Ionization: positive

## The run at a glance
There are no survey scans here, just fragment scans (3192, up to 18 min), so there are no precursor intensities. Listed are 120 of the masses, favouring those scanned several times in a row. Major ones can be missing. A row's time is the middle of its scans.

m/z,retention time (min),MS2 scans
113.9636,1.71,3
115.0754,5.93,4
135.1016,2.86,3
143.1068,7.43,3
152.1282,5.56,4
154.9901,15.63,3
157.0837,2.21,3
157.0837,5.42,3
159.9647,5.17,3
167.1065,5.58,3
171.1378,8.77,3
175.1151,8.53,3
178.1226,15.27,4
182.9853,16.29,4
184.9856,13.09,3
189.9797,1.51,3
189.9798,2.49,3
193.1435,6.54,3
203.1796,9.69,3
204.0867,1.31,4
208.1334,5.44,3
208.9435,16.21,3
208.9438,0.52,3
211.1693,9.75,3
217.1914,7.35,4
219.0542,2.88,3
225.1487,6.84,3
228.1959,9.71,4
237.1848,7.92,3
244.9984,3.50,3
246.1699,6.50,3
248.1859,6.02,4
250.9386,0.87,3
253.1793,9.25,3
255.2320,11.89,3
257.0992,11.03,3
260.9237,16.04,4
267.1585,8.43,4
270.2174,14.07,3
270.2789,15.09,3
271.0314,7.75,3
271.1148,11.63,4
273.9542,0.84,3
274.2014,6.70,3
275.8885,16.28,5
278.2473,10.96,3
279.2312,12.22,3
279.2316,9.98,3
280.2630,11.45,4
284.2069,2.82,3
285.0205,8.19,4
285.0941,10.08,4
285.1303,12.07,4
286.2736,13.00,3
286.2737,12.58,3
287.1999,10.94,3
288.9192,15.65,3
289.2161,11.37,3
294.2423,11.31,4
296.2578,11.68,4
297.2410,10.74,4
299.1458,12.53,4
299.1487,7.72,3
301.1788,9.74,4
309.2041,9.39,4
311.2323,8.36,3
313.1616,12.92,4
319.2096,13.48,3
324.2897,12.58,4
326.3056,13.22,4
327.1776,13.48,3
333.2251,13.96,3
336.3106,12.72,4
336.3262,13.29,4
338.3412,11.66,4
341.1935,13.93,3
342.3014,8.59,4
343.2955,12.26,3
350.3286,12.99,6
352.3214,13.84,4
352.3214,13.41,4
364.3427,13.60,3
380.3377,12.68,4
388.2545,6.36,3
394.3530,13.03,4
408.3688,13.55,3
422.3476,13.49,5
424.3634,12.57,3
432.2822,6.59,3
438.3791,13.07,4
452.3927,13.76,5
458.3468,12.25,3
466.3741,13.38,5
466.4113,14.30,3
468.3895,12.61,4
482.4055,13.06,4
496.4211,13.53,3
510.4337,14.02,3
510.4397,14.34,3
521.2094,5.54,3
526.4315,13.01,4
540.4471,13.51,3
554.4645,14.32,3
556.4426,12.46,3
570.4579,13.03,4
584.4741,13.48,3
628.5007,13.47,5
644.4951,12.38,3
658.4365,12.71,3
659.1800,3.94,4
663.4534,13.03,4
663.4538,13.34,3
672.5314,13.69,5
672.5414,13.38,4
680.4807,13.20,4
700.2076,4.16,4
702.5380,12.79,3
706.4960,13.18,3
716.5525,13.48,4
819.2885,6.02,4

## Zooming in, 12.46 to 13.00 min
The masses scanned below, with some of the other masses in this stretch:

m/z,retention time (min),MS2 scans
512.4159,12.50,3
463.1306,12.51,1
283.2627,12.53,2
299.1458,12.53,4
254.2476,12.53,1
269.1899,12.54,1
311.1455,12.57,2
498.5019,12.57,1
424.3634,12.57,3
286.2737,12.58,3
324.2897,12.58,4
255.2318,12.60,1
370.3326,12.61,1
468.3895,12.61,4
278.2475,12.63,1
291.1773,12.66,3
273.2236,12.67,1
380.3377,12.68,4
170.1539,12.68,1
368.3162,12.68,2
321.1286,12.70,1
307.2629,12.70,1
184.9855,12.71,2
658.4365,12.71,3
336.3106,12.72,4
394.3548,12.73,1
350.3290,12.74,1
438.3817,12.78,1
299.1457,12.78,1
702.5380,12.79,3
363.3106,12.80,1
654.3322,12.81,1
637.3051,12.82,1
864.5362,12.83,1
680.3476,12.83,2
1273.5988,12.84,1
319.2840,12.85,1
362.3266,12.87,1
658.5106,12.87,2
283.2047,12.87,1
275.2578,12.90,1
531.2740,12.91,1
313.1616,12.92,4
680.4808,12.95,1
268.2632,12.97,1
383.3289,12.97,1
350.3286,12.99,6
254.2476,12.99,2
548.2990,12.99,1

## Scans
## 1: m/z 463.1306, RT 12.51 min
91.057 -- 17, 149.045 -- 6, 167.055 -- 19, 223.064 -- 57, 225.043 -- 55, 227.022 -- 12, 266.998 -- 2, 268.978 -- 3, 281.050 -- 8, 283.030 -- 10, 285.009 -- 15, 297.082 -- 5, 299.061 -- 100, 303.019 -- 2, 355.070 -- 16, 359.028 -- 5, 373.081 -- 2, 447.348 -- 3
Reads as siloxane background ion.

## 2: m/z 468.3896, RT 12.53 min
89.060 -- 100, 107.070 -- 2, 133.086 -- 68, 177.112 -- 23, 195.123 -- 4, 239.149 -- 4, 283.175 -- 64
Likely formula C24H50O7 ([M+NH4]+, ion C24H54NO7+). Class: Organooxygen compounds.
Ranked candidates for C24H50O7 [M+NH4]+: Hexaethylene glycol monododecyl ether, CCCCCCCCCCCCOCCOCCOCCOCCOCCOCCO, p=0.38; CCCCCCCCCCC(C)OCCOCCOCCOCCOCCOCCO (in silico), p=0.05; none of these, p=0.57
Fragment ions: 195.123 C8H19O5+; 239.149 C10H23O6+; 283.175 C12H27O7+ loss of C12H27N

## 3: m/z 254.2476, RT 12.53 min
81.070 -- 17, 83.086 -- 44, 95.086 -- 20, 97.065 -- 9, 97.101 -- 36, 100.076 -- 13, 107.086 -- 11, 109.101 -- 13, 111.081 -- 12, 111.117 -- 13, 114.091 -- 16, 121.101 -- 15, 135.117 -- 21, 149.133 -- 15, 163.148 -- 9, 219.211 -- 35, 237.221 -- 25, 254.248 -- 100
Ion formula C16H32NO+; adduct and structure open. Class: Fatty Acyls.
Fragment ions: 81.070 C6H9+ loss of C10H23NO; 83.086 C6H11+ loss of C10H21NO; 95.086 C7H11+ loss of C9H21NO; 97.065 C6H9O+ loss of C10H23N; 97.101 C7H13+ loss of C9H19NO; 100.076 C5H10NO+ loss of C11H22; 107.086 C8H11+; 109.101 C8H13+ loss of C8H19NO; 111.081 C7H11O+ loss of C9H21N; 111.117 C8H15+ loss of C8H17NO; 114.091 C6H12NO+ loss of C10H20; 121.101 C9H13+; 135.117 C10H15+; 219.211 C16H27+ loss of H2O + NH3; 237.221 C16H29O+ loss of NH3; 254.248 C16H32NO+ (precursor)

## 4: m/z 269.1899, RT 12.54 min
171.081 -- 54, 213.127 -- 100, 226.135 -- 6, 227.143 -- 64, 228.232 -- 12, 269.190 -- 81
Ion formula C19H25O+; adduct and structure open.
Fragment ions: 171.081 C12H11O+ loss of C7H14; 213.127 C15H17O+ loss of C4H8; 227.143 C16H19O+ loss of C3H6; 269.190 C19H25O+ (precursor)

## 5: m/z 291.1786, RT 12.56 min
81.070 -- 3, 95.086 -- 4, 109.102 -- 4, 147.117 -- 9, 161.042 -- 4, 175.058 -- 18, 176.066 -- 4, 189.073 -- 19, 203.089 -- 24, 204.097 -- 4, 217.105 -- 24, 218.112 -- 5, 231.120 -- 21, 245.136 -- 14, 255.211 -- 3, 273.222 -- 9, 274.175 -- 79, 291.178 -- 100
Best ion formula, uncertain: C18H27OS+.
Fragment ions: 81.070 C6H9+; 95.086 C7H11+ loss of C11H16OS; 109.102 C8H13+ loss of C10H14OS; 147.117 C11H15+ loss of C7H12OS; 161.042 C10H9S+ loss of C8H18O; 175.058 C11H11S+ loss of C7H16O; 189.073 C12H13S+ loss of C6H14O; 203.089 C13H15S+ loss of C5H12O; 217.105 C14H17S+ loss of C4H10O; 231.120 C15H19S+ loss of C3H8O; 245.136 C16H21S+ loss of C2H6O; 274.175 C18H26S+•; 291.178 C18H27OS+ (precursor)

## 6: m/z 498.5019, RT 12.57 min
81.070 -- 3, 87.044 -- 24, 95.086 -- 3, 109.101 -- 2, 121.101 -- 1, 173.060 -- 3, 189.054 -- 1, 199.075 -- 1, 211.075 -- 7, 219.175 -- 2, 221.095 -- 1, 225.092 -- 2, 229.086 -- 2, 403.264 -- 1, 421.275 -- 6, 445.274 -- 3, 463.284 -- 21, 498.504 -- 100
Fragments with one fitting formula: 109.101 C8H13+, 95.086 C7H11+, 87.044 C4H7O2+, 81.070 C6H9+. No confident formula. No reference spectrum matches.

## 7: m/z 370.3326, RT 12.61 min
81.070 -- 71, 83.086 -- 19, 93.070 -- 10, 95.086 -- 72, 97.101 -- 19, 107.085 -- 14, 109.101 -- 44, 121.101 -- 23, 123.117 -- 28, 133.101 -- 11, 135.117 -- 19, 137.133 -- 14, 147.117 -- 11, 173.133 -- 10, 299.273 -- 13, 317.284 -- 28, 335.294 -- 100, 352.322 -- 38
Ion formula C22H44NO3+; adduct and structure open.
Fragment ions: 81.070 C6H9+; 83.086 C6H11+; 93.070 C7H9+; 95.086 C7H11+; 97.101 C7H13+; 107.085 C8H11+; 109.101 C8H13+; 121.101 C9H13+; 123.117 C9H15+; 133.101 C10H13+; 135.117 C10H15+; 137.133 C10H17+; 147.117 C11H15+; 173.133 C13H17+; 299.273 C22H35+; 317.284 C22H37O+ loss of 2 H2O + NH3; 335.294 C22H39O2+ loss of H2O + NH3; 352.322 C22H42NO2+ loss of H2O

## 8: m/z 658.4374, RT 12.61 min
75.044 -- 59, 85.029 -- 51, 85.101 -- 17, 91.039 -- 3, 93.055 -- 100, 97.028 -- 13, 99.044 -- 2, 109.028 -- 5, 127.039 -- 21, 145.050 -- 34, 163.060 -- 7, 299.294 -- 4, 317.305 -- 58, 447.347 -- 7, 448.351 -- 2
Best ion formula, uncertain: C31H64NO13+.
Fragment ions: 75.044 C3H7O2+; 85.029 C4H5O2+; 85.101 C6H13+; 93.055 C3H9O3+; 97.028 C5H5O2+; 109.028 C6H5O2+; 127.039 C6H7O3+; 145.050 C6H9O4+; 163.060 C6H11O5+; 317.305 C19H41O3+; 447.347 C28H47O4+

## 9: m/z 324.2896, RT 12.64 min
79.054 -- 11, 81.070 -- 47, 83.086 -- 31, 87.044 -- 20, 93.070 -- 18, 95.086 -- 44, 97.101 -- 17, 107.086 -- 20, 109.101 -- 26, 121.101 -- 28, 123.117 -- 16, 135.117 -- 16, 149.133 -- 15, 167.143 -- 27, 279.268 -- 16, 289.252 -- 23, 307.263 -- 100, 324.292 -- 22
Ion formula C20H38NO2+; adduct and structure open.
Fragment ions: 79.054 C6H7+; 81.070 C6H9+; 83.086 C6H11+; 87.044 C4H7O2+; 93.070 C7H9+; 95.086 C7H11+; 97.101 C7H13+; 107.086 C8H11+; 109.101 C8H13+; 121.101 C9H13+; 123.117 C9H15+; 135.117 C10H15+ loss of C10H23NO2; 149.133 C11H17+ loss of C9H21NO2; 167.143 C11H19O+ loss of C9H19NO; 279.268 C19H35O+ loss of CH3NO; 289.252 C20H33O+ loss of H2O + NH3; 307.263 C20H35O2+ loss of NH3; 324.292 C20H38NO2+ (precursor)

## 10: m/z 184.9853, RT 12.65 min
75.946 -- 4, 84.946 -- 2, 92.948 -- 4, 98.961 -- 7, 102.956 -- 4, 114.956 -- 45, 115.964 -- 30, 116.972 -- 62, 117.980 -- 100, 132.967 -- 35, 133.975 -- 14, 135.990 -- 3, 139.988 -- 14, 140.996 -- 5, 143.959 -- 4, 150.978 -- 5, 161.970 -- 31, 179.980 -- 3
Reads as inorganic or metal-containing ion.

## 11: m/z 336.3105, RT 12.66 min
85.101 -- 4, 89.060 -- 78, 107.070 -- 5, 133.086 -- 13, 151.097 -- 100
[M+NH4]+ of C18H38O4; probably Triethylene Glycol Monododecyl Ether, CCCCCCCCCCCCOCCOCCOCCO or a near isomer. Class: Organooxygen compounds.
Fragment ions: 85.101 C6H13+; 107.070 C4H11O3+; 151.097 C6H15O4+ loss of C12H27N

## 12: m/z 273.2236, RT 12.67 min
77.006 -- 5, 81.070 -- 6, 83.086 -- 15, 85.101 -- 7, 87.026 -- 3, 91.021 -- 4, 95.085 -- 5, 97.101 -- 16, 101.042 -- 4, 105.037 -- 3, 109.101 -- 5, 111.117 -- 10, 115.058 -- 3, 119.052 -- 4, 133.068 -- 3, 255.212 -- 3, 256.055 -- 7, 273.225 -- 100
Likely formula C16H32OS ([M+H]+, ion C16H33OS+).
Fragment ions: 77.006 C2H5OS+ loss of C14H28; 81.070 C6H9+; 83.086 C6H11+ loss of C10H22OS; 85.101 C6H13+ loss of C10H20OS; 87.026 C4H7S+ loss of C12H26O; 91.021 C3H7OS+ loss of C13H26; 95.085 C7H11+; 97.101 C7H13+ loss of C9H20OS; 101.042 C5H9S+ loss of C11H24O; 105.037 C4H9OS+ loss of C12H24; 109.101 C8H13+; 111.117 C8H15+ loss of C8H18OS; 115.058 C6H11S+ loss of C10H22O; 119.052 C5H11OS+ loss of C11H22; 133.068 C6H13OS+ loss of C10H20; 273.225 C16H33OS+ (precursor)

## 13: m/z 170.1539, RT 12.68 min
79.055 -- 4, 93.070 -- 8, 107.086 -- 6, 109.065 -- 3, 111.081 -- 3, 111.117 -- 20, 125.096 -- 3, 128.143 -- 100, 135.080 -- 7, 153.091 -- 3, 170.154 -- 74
Ion formula C10H20NO+; adduct and structure open.
Fragment ions: 79.055 C6H7+; 93.070 C7H9+; 107.086 C8H11+; 111.117 C8H15+ loss of C2H5NO; 128.143 C8H18N+ loss of C2H2O; 170.154 C10H20NO+ (precursor)

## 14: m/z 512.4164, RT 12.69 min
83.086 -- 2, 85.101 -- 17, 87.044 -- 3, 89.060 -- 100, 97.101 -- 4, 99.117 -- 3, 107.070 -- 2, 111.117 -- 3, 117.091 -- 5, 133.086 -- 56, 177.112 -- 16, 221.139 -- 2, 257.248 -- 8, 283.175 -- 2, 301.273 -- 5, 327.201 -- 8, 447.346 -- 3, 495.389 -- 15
[M+NH4]+ of C26H54O8; probably Dodecylheptaglycol, CCCCCCCCCCCCOCCOCCOCCOCCOCCOCCOCCO or a near isomer. Class: Organooxygen compounds.
Fragment ions: 85.101 C6H13+; 89.060 C4H9O2+; 97.101 C7H13+; 117.091 C6H13O2+; 133.086 C6H13O3+; 177.112 C8H17O4+; 257.248 C16H33O2+; 327.201 C14H31O8+ loss of C12H27N; 495.389 C26H55O8+ loss of NH3

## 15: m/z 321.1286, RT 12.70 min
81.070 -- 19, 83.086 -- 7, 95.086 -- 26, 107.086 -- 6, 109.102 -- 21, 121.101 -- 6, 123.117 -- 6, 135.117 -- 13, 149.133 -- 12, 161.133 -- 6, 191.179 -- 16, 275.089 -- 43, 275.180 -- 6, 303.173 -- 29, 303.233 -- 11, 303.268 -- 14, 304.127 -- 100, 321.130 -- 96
Likely formula C19H22OS ([M+Na]+, ion C19H22NaOS+). This ion alone may not settle the call.
Fragment ions: 81.070 C6H9+; 83.086 C6H11+; 95.086 C7H11+; 107.086 C8H11+; 109.102 C8H13+; 121.101 C9H13+; 123.117 C9H15+ loss of C10H7NaOS; 135.117 C10H15+ loss of C9H7NaOS; 149.133 C11H17+ loss of C8H5NaOS; 161.133 C12H17+ loss of C7H5NaOS; 304.127 C19H21NaS+•; 321.130 C19H22NaOS+ (precursor)

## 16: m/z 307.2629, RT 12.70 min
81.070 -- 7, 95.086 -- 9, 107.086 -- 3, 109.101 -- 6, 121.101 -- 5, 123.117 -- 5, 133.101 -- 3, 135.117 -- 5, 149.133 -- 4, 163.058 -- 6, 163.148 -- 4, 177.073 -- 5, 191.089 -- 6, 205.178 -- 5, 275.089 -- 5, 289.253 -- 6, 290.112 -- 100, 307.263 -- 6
Ion formula C20H35O2+; adduct and structure open. Some main peaks are unassigned, so the spectrum may be mixed.

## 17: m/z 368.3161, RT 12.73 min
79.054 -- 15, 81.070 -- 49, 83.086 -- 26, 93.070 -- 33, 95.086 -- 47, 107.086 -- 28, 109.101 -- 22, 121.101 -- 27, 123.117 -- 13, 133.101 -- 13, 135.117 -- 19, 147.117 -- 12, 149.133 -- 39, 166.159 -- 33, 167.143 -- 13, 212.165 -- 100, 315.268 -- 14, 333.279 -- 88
A weak lead: FA 20:1 amide of glycine, C22H41NO3, [M+H]+.
Fragment ions: 79.054 C6H7+; 81.070 C6H9+; 83.086 C6H11+; 93.070 C7H9+; 95.086 C7H11+; 107.086 C8H11+; 109.101 C8H13+; 121.101 C9H13+; 123.117 C9H15+; 133.101 C10H13+; 135.117 C10H15+; 147.117 C11H15+; 149.133 C11H17+; 166.159 C11H20N+; 167.143 C11H19O+; 212.165 C12H22NO2+ loss of C10H20O; 315.268 C22H35O+ loss of 2 H2O + NH3; 333.279 C22H37O2+ loss of H2O + NH3

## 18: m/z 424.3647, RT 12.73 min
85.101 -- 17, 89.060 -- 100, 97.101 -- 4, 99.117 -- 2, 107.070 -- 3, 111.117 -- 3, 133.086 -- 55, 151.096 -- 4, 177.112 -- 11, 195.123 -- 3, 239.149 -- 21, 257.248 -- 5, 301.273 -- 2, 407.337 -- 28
[M+NH4]+ of C22H46O6; probably Laureth-5, CCCCCCCCCCCCOCCOCCOCCOCCOCCO or a near isomer. Class: Organooxygen compounds.
Fragment ions: 85.101 C6H13+; 151.096 C6H15O4+; 239.149 C10H23O6+ loss of C12H27N; 407.337 C22H47O6+ loss of NH3

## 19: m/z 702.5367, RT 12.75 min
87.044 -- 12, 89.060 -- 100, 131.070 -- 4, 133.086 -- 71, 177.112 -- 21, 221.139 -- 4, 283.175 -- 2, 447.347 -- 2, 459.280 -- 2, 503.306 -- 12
Best ion formula, uncertain: C35H76NO12+.
Ranked candidates for C35H72O12 [M+NH4]+: CCCCCCCCCCCCCOCCOCCOCCOCCOCCOCCOCCOCCOCCOCCOCCO, p=0.41; none of these, p=0.59
Fragment ions: 87.044 C4H7O2+; 89.060 C4H9O2+; 133.086 C6H13O3+; 177.112 C8H17O4+; 221.139 C10H21O5+; 503.306 C22H47O12+ loss of C13H29N

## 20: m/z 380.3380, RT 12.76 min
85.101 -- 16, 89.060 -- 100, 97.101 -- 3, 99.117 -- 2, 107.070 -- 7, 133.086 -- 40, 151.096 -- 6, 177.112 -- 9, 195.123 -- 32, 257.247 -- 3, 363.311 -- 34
[M+NH4]+ of C20H42O5; probably 3,6,9,12-Tetraoxatetracosan-1-ol, CCCCCCCCCCCCOCCOCCOCCOCCO or a near isomer. Class: Organooxygen compounds.
Fragment ions: 85.101 C6H13+; 107.070 C4H11O3+; 151.096 C6H15O4+; 195.123 C8H19O5+ loss of C12H27N; 363.311 C20H43O5+ loss of NH3

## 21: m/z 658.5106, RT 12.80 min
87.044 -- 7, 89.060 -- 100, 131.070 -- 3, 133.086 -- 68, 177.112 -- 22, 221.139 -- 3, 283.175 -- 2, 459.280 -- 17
Likely formula C33H68O11 ([M+NH4]+, ion C33H72NO11+). Class: Organooxygen compounds.
Ranked candidates for C33H68O11 [M+NH4]+: C13-Alcohol-10-ethoxylate, CCCCCCCCCCCCCOCCOCCOCCOCCOCCOCCOCCOCCOCCOCCO, p=0.23; CCCCCCCCCCCC(C)OCCOCCOCCOCCOCCOCCOCCOCCOCCOCCO, p=0.20; CC(C)CCCCCCCCCCOCCOCCOCCOCCOCCOCCOCCOCCOCCOCCO, p=0.05; none of these, p=0.52
Fragment ions: 87.044 C4H7O2+; 89.060 C4H9O2+; 133.086 C6H13O3+; 177.112 C8H17O4+; 459.280 C20H43O11+ loss of C13H29N

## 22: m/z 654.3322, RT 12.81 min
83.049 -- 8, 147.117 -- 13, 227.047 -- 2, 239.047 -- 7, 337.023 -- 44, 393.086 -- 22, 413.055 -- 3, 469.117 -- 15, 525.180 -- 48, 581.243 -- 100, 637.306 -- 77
Tentatively CC(C)(C)c1ccc(OP2(=O)OCC3(CO2)COP(=O)(Oc2ccc(C(C)(C)C)cc2C(C)(C)C)OC3)c(C(C)(C)C)c1 (C33H50O8P2, [M+NH4]+). Class: Organic phosphoric acids and derivatives.
Ranked candidates for C33H50O8P2 [M+NH4]+: CC(C)(C)c1ccc(OP2(=O)OCC3(CO2)COP(=O)(Oc2ccc(C(C)(C)C)cc2C(C)(C)C)OC3)c(C(C)(C)C)c1, p=0.66; none of these, p=0.34
Fragment ions: 83.049 C5H7O+; 147.117 C11H15+; 239.047 C11H12O4P+; 337.023 C11H15O8P2+; 393.086 C15H23O8P2+; 469.117 C21H27O8P2+ loss of C12H27N; 525.180 C25H35O8P2+ loss of C8H19N; 581.243 C29H43O8P2+ loss of C4H11N; 637.306 C33H51O8P2+ loss of NH3

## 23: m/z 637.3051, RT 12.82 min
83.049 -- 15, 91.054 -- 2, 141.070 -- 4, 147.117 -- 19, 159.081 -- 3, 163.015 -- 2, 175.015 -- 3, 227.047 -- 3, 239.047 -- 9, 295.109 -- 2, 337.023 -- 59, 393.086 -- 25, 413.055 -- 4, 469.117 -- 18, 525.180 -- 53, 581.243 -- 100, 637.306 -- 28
Elutes with scan 22, and the two masses fit one molecule, C33H50O8P2, as [M+NH4]+ there and [M+H]+ here. The ion is then C33H51O8P2+.
Fragment ions: 83.049 C5H7O+; 147.117 C11H15+; 239.047 C11H12O4P+; 337.023 C11H15O8P2+; 393.086 C15H23O8P2+; 469.117 C21H27O8P2+ loss of C12H24; 525.180 C25H35O8P2+ loss of C8H16; 581.243 C29H43O8P2+ loss of C4H8; 637.306 C33H51O8P2+ (precursor)

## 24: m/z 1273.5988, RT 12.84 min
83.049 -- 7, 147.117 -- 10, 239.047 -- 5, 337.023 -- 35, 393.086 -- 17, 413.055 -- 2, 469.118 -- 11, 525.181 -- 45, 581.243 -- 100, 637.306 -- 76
Possibly a dimer of the ion at 637.306. Fragments with one fitting formula: 147.117 C11H15+, 83.049 C5H7O+. No confident formula. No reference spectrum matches.

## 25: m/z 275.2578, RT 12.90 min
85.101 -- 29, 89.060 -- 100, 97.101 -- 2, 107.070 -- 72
[M+H]+ of C16H34O3; probably 2-(2-dodecoxyethoxy)ethanol, CCCCCCCCCCCCOCCOCCO or a near isomer. Class: Organooxygen compounds.
Fragment ions: 85.101 C6H13+ loss of C10H22O3; 107.070 C4H11O3+ loss of C12H24

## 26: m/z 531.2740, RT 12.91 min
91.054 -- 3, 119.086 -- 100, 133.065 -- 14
Candidate ion formulas, none certain: C33H39O6+ 0.57. Top candidate: [M+H]+ of C33H38O6. If C33H39O6+: fragment formulas: 133.065 C9H9O+, 119.086 C9H11+. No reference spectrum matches.

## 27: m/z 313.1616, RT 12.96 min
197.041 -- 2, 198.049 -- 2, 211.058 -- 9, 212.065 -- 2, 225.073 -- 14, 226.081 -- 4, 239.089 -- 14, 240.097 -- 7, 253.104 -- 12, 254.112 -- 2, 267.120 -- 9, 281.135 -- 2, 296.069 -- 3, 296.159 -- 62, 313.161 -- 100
Best ion formula, uncertain: C20H25OS+.
Fragment ions: 211.058 C14H11S+ loss of C6H14O; 225.073 C15H13S+ loss of C5H12O; 239.089 C16H15S+ loss of C4H10O; 240.097 C16H16S+•; 253.104 C17H17S+ loss of C3H8O; 267.120 C18H19S+ loss of C2H6O; 296.159 C20H24S+•; 313.161 C20H25OS+ (precursor)

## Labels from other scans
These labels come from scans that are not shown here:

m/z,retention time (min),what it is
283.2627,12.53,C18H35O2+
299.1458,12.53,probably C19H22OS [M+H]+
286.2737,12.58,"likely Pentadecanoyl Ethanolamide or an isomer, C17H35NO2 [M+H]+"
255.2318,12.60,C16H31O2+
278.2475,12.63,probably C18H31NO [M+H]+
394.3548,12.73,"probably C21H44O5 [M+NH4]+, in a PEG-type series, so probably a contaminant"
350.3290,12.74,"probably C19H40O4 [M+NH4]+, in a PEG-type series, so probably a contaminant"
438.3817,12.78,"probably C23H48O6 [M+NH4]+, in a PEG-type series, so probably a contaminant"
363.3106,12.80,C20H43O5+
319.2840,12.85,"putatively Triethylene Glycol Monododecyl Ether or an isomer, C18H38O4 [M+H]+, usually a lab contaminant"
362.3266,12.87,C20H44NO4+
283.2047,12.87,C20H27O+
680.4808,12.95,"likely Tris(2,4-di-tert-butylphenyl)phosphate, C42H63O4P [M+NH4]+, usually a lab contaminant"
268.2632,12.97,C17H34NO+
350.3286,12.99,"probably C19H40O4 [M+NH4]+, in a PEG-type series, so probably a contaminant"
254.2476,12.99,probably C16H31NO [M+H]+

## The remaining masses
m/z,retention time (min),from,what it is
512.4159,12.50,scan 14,"likely Dodecylheptaglycol or an isomer, C26H54O8 [M+NH4]+, usually a lab contaminant"
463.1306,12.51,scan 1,probably a siloxane background ion
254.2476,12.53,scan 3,C16H32NO+
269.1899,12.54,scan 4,C19H25O+
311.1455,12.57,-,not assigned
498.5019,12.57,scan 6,not assigned
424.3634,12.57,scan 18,"likely Laureth-5 or an isomer, C22H46O6 [M+NH4]+, usually a lab contaminant"
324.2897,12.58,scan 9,C20H38NO2+
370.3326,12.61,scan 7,C22H44NO3+
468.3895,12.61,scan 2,"probably C24H50O7 [M+NH4]+, in a PEG-type series, so probably a contaminant"
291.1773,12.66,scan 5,tentatively C18H27OS+
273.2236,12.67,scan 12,probably C16H32OS [M+H]+
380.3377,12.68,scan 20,"likely 3,6,9,12-Tetraoxatetracosan-1-ol or an isomer, C20H42O5 [M+NH4]+, usually a lab contaminant"
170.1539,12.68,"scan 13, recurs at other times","C10H20NO+ (perhaps background, or a peak's tail)"
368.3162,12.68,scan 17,"tentatively FA 20:1 amide of glycine, C22H41NO3 [M+H]+"
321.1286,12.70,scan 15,probably C19H22OS [M+Na]+
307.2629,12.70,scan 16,probably C20H35O2+ (the spectrum may be mixed)
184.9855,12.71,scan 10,probably an inorganic or metal-containing ion
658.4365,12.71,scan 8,tentatively C31H64NO13+
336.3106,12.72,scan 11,"likely Triethylene Glycol Monododecyl Ether or an isomer, C18H38O4 [M+NH4]+, usually a lab contaminant"
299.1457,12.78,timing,probably [M+H]+ of the molecule that gives 321.1286 (C19H22OS)
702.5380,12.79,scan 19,tentatively C35H76NO12+
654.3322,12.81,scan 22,"tentatively CC(C)(C)c1ccc(OP2(=O)OCC3(CO2)COP(=O)(Oc2ccc(C(C)(C)C)cc2C(C)(C)C)OC3)c(C(C)(C)C)c1, C33H50O8P2 [M+NH4]+, usually a lab contaminant"
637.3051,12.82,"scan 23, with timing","probably [M+H]+ of the molecule that gives 654.3322 (C33H50O8P2), usually a lab contaminant"
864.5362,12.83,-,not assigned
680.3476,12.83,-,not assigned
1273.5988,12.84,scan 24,not assigned
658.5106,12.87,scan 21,probably C33H68O11 [M+NH4]+
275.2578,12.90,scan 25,"likely 2-(2-dodecoxyethoxy)ethanol or an isomer, C16H34O3 [M+H]+, usually a lab contaminant"
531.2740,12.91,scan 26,not assigned
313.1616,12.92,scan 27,tentatively C20H25OS+
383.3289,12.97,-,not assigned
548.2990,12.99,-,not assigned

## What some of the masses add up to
- At 12.70 min, 2 masses probably come from one molecule, C19H22OS: 321.1286 [M+Na]+ and 299.1457 [M+H]+.
- At 12.81 min, 2 masses probably come from one molecule, tentatively CC(C)(C)c1ccc(OP2(=O)OCC3(CO2)COP(=O)(Oc2ccc(C(C)(C)C)cc2C(C)(C)C)OC3)c(C(C)(C)C)c1 (C33H50O8P2), usually a lab contaminant: 654.3322 [M+NH4]+ and 637.3051 [M+H]+.